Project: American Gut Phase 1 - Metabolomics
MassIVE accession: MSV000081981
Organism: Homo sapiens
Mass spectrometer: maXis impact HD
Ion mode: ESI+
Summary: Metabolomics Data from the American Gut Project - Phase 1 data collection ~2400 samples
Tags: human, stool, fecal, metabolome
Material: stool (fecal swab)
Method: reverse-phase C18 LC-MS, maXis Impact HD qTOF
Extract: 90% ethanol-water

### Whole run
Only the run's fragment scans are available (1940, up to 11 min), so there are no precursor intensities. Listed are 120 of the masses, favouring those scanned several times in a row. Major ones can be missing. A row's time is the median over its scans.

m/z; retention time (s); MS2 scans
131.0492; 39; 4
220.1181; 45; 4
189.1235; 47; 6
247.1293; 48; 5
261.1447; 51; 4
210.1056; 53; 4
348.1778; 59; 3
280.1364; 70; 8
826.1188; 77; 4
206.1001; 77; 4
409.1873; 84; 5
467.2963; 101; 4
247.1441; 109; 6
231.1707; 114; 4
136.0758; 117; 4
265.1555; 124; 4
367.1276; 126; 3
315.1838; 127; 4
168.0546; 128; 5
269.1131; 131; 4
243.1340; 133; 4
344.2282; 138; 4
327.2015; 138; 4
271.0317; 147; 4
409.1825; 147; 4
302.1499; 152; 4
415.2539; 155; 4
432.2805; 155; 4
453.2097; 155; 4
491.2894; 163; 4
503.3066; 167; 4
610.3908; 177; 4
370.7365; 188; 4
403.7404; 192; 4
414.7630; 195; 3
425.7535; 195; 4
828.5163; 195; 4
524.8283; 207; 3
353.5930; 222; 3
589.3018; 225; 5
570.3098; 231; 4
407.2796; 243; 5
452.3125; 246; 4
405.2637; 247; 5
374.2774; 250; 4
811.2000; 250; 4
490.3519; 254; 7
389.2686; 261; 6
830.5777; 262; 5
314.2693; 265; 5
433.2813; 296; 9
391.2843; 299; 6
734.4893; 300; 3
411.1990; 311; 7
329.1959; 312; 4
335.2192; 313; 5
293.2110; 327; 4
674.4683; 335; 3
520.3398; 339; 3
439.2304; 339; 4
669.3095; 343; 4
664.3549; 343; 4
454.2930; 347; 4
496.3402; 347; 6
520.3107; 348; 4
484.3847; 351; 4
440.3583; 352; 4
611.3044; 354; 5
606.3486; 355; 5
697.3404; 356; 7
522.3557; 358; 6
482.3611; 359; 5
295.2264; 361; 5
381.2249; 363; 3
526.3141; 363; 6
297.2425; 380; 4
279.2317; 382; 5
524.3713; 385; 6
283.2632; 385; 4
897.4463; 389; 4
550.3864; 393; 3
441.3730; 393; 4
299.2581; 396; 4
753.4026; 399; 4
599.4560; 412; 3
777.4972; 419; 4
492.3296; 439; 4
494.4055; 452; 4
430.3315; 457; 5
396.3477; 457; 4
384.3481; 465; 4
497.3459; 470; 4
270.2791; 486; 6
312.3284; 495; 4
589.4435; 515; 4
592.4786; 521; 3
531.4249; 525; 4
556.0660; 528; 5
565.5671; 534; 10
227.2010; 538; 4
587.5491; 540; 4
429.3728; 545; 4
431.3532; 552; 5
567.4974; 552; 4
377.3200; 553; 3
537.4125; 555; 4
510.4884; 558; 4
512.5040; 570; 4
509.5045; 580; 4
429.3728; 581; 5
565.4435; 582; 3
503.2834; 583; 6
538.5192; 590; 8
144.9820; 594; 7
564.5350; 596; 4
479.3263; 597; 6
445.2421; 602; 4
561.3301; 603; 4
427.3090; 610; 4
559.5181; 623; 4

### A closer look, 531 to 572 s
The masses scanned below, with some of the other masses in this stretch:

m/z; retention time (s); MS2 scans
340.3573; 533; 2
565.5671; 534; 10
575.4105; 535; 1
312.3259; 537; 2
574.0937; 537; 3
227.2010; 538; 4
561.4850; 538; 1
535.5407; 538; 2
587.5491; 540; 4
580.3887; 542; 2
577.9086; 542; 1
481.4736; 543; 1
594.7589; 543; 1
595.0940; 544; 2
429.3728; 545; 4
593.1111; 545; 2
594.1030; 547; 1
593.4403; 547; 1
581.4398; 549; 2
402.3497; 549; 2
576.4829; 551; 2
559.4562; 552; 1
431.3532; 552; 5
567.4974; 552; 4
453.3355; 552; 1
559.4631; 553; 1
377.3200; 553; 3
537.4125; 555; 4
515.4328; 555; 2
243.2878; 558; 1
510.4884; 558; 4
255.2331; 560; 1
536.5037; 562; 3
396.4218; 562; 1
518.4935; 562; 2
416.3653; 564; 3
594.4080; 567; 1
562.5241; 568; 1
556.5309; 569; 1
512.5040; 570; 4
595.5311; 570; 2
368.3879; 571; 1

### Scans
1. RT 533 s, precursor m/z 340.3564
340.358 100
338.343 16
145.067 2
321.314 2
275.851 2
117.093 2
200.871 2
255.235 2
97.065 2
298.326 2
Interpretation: The ion is C22H46NO+. This scan alone may not settle the call.

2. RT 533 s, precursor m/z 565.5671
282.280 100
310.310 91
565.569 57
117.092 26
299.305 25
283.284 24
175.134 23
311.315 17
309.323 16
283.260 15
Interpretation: Ion C36H73N2O2+, likely [M+H]+ of C36H72N2O2; structure open.
Peak assignments:
117.092 C6H13O2+
282.280 C18H36NO+
299.305 C18H39N2O+
310.310 C20H40NO+
565.569 precursor
Ranked candidates for C36H72N2O2 [M+H]+:
N-[2-(hexadecanoylamino)ethyl]octadecanamide, CCCCCCCCCCCCCCCCCC(=O)NCCNC(=O)CCCCCCCCCCCCCCC: 0.35
N-[4-(hexadecanoylamino)butyl]hexadecanamide, CCCCCCCCCCCCCCCC(=O)NCCCCNC(=O)CCCCCCCCCCCCCCC: 0.12
not listed: 0.53

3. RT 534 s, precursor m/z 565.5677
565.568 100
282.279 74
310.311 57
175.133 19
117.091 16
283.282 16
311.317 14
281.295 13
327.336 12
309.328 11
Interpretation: [M+H]+ of C36H72N2O2; probably N-[2-(hexadecanoylamino)ethyl]octadecanamide, CCCCCCCCCCCCCCCCCC(=O)NCCNC(=O)CCCCCCCCCCCCCCC or a near isomer. Likely class: Fatty Acyls.
Peak assignments:
117.091 C6H13O2+
281.295 C18H37N2+
282.279 C18H36NO+
310.311 C20H40NO+
327.336 C20H43N2O+
565.568 precursor

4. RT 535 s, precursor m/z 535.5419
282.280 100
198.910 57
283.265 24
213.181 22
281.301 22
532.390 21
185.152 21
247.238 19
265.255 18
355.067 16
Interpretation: No formula scored well. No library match.

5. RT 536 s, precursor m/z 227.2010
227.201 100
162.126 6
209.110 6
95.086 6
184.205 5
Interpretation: Tentative composition C14H27O2+. This scan alone may not settle the call.

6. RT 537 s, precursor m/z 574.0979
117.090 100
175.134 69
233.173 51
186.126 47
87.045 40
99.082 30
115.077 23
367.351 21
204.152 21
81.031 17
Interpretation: Fragments with one fitting formula: 87.045 C4H7O2+. Formula candidates: C16H29N3NaO14S2+, score 0.09. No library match.

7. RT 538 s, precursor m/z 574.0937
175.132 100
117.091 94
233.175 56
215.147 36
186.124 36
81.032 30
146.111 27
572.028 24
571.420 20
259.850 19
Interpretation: Fragments with one fitting formula: 117.091 C6H13O2+. No formula scored well. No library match.

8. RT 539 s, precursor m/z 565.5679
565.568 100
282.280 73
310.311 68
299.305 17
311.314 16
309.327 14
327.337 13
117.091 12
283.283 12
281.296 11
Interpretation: [M+H]+ of C36H72N2O2; probably N-[2-(hexadecanoylamino)ethyl]octadecanamide, CCCCCCCCCCCCCCCCCC(=O)NCCNC(=O)CCCCCCCCCCCCCCC or a near isomer.
Peak assignments:
117.091 C6H13O2+
281.296 C18H37N2+
282.280 C18H36NO+
299.305 C18H39N2O+
309.327 C20H41N2+
310.311 C20H40NO+
327.337 C20H43N2O+
565.568 precursor

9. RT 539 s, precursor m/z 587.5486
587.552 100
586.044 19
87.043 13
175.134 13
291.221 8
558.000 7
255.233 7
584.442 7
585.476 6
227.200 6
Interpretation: Fragments with one fitting formula: 87.043 C4H7O2+. No formula scored well. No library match.

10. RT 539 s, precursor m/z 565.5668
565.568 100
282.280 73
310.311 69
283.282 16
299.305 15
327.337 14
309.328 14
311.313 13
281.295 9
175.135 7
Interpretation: [M+H]+ of C36H72N2O2; probably N-[2-(hexadecanoylamino)ethyl]octadecanamide, CCCCCCCCCCCCCCCCCC(=O)NCCNC(=O)CCCCCCCCCCCCCCC or a near isomer. Likely class: Fatty Acyls.
Peak assignments:
281.295 C18H37N2+
282.280 C18H36NO+
299.305 C18H39N2O+
309.328 C20H41N2+
310.311 C20H40NO+
327.337 C20H43N2O+
565.568 precursor

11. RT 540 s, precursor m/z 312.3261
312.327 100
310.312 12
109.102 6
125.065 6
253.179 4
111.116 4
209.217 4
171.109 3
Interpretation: Tentative composition C20H42NO+. This scan alone may not settle the call.

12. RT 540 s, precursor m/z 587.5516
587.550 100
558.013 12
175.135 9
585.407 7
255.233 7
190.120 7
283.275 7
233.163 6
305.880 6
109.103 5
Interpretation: Tentative composition C36H72N2NaO2+. This ion alone may not settle the call.

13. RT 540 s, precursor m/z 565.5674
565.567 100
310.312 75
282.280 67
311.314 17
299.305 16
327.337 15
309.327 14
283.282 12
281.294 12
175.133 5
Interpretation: [M+H]+ of C36H72N2O2; probably N-[2-(hexadecanoylamino)ethyl]octadecanamide, CCCCCCCCCCCCCCCCCC(=O)NCCNC(=O)CCCCCCCCCCCCCCC or a near isomer. Likely class: Fatty Acyls.
Peak assignments:
281.294 C18H37N2+
282.280 C18H36NO+
299.305 C18H39N2O+
309.327 C20H41N2+
310.312 C20H40NO+
327.337 C20H43N2O+
565.567 precursor

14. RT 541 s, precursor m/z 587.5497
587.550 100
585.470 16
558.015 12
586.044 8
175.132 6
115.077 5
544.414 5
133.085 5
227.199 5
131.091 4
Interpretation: Tentative composition C36H72N2NaO2+. This ion alone may not settle the call.

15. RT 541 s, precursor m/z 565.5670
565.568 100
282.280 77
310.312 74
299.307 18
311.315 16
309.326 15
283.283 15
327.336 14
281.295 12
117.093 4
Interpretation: [M+H]+ of C36H72N2O2; probably N-[2-(hexadecanoylamino)ethyl]octadecanamide, CCCCCCCCCCCCCCCCCC(=O)NCCNC(=O)CCCCCCCCCCCCCCC or a near isomer. Likely class: Fatty Acyls.
Peak assignments:
281.295 C18H37N2+
282.280 C18H36NO+
299.307 C18H39N2O+
309.326 C20H41N2+
310.312 C20H40NO+
327.336 C20H43N2O+
565.568 precursor

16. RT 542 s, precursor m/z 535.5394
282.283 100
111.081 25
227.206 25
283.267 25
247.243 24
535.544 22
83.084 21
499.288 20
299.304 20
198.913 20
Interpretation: Fragments with one fitting formula: 111.081 C7H11O+. No formula scored well. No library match.

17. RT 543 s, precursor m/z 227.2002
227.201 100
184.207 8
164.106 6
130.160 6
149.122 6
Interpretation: Tentative composition C14H27O2+.

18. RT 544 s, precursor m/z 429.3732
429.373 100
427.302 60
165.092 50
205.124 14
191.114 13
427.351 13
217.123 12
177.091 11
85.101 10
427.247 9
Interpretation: Tentative composition C29H49O2+.

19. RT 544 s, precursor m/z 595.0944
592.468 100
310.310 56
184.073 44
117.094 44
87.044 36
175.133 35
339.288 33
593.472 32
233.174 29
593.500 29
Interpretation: Fragments with one fitting formula: 87.044 C4H7O2+. No formula scored well. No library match.

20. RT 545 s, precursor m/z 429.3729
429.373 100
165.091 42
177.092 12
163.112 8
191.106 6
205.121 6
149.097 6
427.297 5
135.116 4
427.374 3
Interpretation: The ion is C29H49O2+. This scan alone may not settle the call.
Peak assignments:
135.116 C10H15+
149.097 C10H13O+
163.112 C11H15O+
165.091 C10H13O2+
177.092 C11H13O2+
191.106 C12H15O2+
429.373 precursor

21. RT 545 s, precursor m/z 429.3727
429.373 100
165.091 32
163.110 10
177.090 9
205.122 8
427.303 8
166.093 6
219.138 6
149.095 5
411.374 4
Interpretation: The ion is C29H49O2+. This scan alone may not settle the call.
Peak assignments:
149.095 C10H13O+
165.091 C10H13O2+
177.090 C11H13O2+
205.122 C13H17O2+
219.138 C14H19O2+
429.373 precursor

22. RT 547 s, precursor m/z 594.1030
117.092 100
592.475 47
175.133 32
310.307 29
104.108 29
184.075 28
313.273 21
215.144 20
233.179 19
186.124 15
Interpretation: Fragments with one fitting formula: 117.092 C6H13O2+. No formula scored well. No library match.

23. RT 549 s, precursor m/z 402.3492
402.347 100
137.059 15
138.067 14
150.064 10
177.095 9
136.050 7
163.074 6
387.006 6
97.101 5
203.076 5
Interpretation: Fragments with one fitting formula: 136.050 C6H6N3O+, 97.101 C7H13+. No formula scored well. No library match.

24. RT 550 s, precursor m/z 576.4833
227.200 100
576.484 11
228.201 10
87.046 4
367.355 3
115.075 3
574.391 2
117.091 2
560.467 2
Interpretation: Tentative composition C32H66NO7+. This ion alone may not settle the call.
Peak assignments:
227.200 C14H27O2+
576.484 precursor

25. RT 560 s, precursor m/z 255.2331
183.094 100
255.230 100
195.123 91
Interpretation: Tentative composition C16H31O2+. May be an in-source fragment.

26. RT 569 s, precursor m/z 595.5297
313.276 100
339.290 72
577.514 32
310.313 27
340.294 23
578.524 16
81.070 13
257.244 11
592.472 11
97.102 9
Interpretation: The ion is C37H71O5+. This scan alone may not settle the call.

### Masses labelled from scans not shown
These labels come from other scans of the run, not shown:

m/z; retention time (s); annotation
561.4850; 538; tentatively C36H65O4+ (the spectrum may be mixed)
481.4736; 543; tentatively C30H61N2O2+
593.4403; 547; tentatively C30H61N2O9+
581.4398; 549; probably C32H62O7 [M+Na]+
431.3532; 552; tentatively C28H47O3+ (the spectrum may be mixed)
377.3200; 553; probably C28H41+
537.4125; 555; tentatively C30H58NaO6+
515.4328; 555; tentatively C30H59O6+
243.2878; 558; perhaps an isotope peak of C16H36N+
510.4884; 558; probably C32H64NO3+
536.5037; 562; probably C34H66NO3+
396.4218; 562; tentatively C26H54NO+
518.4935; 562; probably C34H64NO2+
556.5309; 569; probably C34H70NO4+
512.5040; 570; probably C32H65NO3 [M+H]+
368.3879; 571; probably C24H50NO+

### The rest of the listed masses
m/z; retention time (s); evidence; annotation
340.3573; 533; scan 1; probably C22H46NO+
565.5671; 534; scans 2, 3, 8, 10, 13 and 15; likely N-[2-(hexadecanoylamino)ethyl]octadecanamide or an isomer, C36H72N2O2 [M+H]+, usually a lab contaminant
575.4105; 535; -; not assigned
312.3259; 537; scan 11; tentatively C20H42NO+
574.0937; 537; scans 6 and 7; not assigned
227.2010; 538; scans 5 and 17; tentatively C14H27O2+
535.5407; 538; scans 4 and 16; not assigned
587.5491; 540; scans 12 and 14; tentatively C36H72N2NaO2+
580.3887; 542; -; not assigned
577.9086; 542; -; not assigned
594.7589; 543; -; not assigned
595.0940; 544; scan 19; not assigned
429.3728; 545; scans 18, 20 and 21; tentatively C29H49O2+
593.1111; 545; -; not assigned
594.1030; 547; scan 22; not assigned
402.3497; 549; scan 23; not assigned
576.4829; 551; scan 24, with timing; probably [M+NH4]+ of the molecule that gives 581.4398 (C32H62O7)
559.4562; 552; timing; probably [M+H]+ of the molecule that gives 581.4398 (C32H62O7)
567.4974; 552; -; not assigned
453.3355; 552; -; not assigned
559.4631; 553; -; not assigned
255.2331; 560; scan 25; tentatively C16H31O2+
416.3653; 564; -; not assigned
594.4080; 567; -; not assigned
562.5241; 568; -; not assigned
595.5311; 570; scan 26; probably C37H71O5+

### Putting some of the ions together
- At 549 s, 3 masses probably come from one molecule, C32H62O7: 581.4398 [M+Na]+, 559.4562 [M+H]+ and 576.4829 [M+NH4]+.